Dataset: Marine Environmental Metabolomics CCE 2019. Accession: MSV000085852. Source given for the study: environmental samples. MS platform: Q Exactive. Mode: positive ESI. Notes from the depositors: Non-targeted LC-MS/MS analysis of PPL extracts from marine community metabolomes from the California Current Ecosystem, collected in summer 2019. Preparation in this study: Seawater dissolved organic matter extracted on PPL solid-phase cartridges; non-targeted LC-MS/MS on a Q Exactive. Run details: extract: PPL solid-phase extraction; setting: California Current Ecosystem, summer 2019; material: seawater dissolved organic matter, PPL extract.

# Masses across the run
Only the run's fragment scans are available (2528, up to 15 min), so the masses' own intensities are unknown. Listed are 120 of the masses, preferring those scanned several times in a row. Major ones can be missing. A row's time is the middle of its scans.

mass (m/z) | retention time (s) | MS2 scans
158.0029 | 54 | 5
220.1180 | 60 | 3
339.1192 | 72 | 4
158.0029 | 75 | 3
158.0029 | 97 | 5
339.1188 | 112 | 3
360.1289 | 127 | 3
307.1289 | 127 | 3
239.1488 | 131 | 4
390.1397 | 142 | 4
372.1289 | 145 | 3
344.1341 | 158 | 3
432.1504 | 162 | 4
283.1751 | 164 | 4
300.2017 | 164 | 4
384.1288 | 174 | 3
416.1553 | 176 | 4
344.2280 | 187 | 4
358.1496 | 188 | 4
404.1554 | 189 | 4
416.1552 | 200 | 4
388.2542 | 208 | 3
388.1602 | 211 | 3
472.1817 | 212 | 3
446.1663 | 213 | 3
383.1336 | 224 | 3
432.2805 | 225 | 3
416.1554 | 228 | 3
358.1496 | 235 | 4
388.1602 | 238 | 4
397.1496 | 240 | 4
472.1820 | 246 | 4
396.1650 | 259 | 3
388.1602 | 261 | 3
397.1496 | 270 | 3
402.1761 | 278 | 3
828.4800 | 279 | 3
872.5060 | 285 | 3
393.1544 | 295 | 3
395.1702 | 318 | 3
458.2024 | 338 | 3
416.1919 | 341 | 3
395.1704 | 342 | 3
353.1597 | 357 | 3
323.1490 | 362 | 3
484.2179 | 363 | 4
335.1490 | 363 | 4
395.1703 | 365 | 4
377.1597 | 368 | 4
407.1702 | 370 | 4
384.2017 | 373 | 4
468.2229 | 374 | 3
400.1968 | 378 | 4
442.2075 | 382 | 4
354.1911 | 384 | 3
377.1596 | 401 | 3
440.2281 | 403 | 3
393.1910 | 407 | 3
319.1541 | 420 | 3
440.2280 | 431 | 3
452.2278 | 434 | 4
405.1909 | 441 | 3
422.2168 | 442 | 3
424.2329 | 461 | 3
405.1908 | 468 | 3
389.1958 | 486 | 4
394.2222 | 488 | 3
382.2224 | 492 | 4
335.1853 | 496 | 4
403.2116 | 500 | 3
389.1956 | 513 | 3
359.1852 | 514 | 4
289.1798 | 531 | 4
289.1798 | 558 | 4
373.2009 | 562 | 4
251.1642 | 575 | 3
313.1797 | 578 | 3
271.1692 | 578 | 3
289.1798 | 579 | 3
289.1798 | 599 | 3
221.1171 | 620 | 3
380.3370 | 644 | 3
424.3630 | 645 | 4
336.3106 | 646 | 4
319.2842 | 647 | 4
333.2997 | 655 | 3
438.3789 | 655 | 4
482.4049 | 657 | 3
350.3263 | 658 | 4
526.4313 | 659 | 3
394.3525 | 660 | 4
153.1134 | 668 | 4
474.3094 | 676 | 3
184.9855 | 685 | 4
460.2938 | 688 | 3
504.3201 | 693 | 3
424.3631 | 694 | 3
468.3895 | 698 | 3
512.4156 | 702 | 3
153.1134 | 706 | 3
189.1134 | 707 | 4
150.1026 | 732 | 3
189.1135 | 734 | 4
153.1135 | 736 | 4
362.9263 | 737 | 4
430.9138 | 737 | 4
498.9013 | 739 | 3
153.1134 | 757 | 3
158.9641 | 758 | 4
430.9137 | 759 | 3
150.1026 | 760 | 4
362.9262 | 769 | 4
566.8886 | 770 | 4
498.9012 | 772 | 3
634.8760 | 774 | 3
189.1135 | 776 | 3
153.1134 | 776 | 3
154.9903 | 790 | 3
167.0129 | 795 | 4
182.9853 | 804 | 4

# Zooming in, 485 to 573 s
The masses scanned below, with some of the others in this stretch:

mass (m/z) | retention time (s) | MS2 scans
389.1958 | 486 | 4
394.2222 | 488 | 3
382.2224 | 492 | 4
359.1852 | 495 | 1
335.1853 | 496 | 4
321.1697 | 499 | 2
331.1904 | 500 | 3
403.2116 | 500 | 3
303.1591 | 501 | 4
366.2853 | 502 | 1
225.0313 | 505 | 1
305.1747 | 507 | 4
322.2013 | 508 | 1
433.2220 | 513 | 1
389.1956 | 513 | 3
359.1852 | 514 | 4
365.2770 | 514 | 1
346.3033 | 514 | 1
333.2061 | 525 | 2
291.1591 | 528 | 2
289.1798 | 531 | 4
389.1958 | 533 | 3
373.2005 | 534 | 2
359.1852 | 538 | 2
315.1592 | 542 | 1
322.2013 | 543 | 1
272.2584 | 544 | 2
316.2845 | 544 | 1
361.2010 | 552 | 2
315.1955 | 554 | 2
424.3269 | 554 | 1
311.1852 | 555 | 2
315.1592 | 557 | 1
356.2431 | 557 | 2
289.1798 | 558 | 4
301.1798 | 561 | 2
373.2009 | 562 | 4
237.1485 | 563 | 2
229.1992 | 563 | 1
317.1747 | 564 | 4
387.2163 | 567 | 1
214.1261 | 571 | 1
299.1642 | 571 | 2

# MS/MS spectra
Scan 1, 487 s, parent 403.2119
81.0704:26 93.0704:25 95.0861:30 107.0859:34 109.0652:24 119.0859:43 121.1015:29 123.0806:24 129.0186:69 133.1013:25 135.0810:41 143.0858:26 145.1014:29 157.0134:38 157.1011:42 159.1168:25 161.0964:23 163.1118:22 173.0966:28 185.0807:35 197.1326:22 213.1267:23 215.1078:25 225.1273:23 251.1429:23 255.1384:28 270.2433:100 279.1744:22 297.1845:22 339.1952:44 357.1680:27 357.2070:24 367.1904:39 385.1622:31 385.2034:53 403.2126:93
Neutral losses: H2O to 385.2034, CH2O2 to 357.2070. C23H31O6+; most likely C23H30O6 as [M+H]+. No structure assigned.

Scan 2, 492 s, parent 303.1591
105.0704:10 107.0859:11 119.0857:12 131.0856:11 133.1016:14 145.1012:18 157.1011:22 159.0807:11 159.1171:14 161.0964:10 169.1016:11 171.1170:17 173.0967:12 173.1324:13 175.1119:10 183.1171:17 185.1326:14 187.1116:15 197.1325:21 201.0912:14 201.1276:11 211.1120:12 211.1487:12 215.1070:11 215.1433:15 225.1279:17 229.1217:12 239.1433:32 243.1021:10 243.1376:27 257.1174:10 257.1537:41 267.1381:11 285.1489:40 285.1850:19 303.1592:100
Fragment formulas: 285.1489 C18H21O3+, 257.1537 C17H21O2+. Composition C18H23O4+; not identified further.

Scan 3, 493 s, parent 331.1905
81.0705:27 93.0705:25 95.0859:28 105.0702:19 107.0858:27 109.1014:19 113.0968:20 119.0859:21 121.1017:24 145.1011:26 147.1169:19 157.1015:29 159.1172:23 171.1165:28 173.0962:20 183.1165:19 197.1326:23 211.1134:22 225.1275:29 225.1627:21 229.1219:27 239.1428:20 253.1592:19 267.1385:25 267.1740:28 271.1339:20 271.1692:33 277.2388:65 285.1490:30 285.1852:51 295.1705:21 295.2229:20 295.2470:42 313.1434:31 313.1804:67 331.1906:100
Composition C20H27O4+; not identified further.

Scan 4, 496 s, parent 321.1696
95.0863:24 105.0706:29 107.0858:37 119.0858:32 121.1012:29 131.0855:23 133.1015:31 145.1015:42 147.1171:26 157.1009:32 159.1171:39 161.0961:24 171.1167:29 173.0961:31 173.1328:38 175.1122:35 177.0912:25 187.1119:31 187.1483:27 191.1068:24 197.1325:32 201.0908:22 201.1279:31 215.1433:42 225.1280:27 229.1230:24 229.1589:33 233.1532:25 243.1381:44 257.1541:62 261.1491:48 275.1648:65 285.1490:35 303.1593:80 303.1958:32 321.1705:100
C18H25O5+; most likely C18H24O5 as [M+H]+. No structure assigned.

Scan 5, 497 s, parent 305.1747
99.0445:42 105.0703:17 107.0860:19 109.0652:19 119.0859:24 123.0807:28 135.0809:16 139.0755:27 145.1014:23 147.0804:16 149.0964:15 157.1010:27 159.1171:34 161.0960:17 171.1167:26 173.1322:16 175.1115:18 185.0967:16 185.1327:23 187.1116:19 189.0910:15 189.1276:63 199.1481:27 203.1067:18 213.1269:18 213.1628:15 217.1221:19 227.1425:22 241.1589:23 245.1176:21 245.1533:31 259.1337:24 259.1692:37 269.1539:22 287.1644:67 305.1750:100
Fragments: 287.1644 C18H23O3+, 189.1276 C13H17O+, 159.1171 C12H15+, 139.0755 C8H11O2+, 123.0807 C8H11O+, 99.0445 C5H7O2+. Composition C18H25O4+; not identified further.

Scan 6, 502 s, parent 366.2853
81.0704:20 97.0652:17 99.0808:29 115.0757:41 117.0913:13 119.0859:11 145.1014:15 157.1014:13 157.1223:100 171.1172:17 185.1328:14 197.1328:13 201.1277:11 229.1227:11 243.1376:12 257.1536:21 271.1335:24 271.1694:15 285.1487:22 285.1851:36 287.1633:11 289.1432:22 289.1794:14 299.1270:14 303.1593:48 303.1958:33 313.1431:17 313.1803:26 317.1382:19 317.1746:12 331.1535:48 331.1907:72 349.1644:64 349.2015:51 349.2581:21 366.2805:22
Low-mass fragments fit 117.0913 C6H13O2+, 115.0757 C6H11O2+, 99.0808 C6H11O+, 97.0652 C6H9O+, 81.0704 C6H9+.

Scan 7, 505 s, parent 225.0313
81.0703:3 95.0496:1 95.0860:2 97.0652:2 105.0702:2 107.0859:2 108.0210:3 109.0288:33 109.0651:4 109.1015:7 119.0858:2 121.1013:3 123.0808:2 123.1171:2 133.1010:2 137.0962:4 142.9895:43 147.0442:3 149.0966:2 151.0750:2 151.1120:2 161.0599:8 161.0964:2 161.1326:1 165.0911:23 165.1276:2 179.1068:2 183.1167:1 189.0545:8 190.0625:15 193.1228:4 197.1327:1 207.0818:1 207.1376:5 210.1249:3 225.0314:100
Assigned product ions: 189.0545 C11H9O3+, 161.0599 C10H9O2+, 147.0442 C9H7O2+, 142.9895 C6H4ClO2+, 109.0651 C7H9O+, 109.0288 C6H5O2+. C11H10ClO3+; most likely C11H9ClO3 as [M+H]+. No structure assigned.

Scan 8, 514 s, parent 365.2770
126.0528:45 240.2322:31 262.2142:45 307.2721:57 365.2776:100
[M+Na]+ of C19H38N2O3: Lauramidopropyl betaine, CCCCCCCCCCCC(=O)NCCC[N+](C)(C)CC(=O)[O-], or an isomer much like it. Class: Carboxylic acids and derivatives.

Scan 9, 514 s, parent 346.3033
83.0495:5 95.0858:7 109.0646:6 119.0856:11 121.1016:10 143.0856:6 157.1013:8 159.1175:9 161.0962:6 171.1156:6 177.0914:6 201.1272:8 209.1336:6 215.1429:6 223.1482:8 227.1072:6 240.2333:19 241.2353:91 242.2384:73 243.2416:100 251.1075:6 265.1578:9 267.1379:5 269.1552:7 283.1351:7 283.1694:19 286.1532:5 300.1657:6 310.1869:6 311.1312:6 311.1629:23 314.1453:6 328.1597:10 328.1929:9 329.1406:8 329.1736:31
Low-mass fragments fit 143.0856 C11H11+, 121.1016 C9H13+, 119.0856 C9H11+, 95.0858 C7H11+, 83.0495 C5H7O+.

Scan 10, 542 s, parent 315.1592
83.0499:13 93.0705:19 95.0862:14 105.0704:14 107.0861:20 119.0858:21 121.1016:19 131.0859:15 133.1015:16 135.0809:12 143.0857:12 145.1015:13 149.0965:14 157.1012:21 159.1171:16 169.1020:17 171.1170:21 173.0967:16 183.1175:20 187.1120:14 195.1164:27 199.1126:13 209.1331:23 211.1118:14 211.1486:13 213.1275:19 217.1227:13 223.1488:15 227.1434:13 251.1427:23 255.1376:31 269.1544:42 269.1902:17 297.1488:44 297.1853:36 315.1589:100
Composition C19H23O4+; not identified further.

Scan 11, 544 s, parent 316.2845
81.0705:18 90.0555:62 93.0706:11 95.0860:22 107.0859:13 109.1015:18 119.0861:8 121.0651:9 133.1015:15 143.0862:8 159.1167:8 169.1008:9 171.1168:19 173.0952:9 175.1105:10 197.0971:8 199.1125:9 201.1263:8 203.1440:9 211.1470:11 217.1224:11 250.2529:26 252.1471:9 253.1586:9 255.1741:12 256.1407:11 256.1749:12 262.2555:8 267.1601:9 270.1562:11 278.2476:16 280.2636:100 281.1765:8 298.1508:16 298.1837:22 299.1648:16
Composition C18H38NO3+; not identified further.

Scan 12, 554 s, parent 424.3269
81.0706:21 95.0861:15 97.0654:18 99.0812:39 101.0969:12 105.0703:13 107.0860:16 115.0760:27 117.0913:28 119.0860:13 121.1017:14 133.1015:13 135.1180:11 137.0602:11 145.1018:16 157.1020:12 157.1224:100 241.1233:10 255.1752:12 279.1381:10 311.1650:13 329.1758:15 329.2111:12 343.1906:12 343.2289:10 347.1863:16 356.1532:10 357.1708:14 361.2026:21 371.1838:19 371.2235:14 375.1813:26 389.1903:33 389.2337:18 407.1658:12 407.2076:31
[M+NH4]+ of C21H42O7; a weak lead is C=CCOCC(C)OCC(C)OCC(C)OCC(C)OCC(C)OCC(C)O or something close to it. Class: Organooxygen compounds.
Possible structures for C21H42O7 [M+NH4]+ (probability): 29% C=CCOCC(C)OCC(C)OCC(C)OCC(C)OCC(C)OCC(C)O; 71% none of these

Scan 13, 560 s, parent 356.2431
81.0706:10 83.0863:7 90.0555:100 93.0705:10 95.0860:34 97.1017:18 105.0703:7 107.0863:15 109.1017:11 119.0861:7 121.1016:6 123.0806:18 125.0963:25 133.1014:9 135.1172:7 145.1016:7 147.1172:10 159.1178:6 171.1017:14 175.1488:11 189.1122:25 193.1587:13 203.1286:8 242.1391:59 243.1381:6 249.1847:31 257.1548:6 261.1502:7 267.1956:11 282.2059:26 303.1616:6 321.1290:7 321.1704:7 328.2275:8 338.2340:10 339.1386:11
C19H34NO5+; most likely C19H33NO5 as [M+H]+. No structure assigned. Class: Carboxylic acids and derivatives.

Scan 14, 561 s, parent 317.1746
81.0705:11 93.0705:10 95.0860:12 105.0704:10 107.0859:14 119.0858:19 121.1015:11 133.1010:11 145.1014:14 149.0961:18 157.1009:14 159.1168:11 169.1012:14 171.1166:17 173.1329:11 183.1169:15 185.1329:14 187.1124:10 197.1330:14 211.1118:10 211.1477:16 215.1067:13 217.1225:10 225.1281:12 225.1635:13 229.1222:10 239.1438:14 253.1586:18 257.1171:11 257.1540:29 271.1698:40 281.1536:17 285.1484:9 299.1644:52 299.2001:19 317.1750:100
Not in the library, but it fragments like Psilostachyin B (C=C1C(=O)OC2C1CCC(C)=C1CCC(=O)OC12C) offset by +54.0470 = +C4H6. That gives C19H24O4 ([M+H]+). The link is tentative.

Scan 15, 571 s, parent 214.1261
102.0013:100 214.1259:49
[M+H]+ of C11H19NOS: Octhilinone, CCCCCCCCn1sccc1=O.
Possible structures for C11H19NOS [M+H]+ (probability): 94% Octhilinone, CCCCCCCCn1sccc1=O; 6% none of these

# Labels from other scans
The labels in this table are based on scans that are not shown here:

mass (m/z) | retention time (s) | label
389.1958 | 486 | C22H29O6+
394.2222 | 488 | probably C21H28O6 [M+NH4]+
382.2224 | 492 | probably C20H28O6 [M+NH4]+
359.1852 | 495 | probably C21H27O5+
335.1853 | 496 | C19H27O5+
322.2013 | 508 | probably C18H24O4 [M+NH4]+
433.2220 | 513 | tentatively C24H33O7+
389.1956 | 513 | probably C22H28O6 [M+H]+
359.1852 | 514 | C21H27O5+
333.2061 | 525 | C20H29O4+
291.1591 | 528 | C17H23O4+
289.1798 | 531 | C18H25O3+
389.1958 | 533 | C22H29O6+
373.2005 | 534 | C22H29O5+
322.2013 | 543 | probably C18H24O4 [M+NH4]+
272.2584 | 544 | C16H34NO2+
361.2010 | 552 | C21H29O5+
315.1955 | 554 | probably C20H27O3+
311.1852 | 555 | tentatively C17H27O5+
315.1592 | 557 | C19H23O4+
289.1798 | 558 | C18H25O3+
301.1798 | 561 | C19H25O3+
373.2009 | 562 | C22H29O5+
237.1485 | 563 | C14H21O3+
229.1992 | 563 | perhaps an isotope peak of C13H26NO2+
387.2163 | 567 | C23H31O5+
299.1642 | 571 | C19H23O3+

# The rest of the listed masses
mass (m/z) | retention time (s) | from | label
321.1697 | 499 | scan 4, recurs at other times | probably C18H24O5 [M+H]+ (perhaps background, or a peak's tail)
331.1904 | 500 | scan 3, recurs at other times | C20H27O4+ (perhaps background, or a peak's tail)
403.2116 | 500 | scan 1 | probably C23H30O6 [M+H]+
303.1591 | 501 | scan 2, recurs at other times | C18H23O4+ (perhaps background, or a peak's tail)
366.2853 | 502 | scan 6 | unlabelled
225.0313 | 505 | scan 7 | probably C11H9ClO3 [M+H]+
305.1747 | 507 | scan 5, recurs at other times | C18H25O4+ (perhaps background, or a peak's tail)
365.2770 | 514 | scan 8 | Lauramidopropyl betaine or an isomer, C19H38N2O3 [M+Na]+, usually a lab contaminant
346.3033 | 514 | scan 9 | unlabelled
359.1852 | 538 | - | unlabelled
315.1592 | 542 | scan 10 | C19H23O4+
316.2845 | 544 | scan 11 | C18H38NO3+
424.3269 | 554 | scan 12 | tentatively C=CCOCC(C)OCC(C)OCC(C)OCC(C)OCC(C)OCC(C)O or an isomer, C21H42O7 [M+NH4]+, usually a lab contaminant
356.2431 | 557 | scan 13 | probably C19H33NO5 [M+H]+
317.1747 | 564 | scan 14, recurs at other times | probably C19H24O4 [M+H]+ (perhaps background, or a peak's tail)
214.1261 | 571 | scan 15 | Octhilinone, C11H19NOS [M+H]+, usually a lab contaminant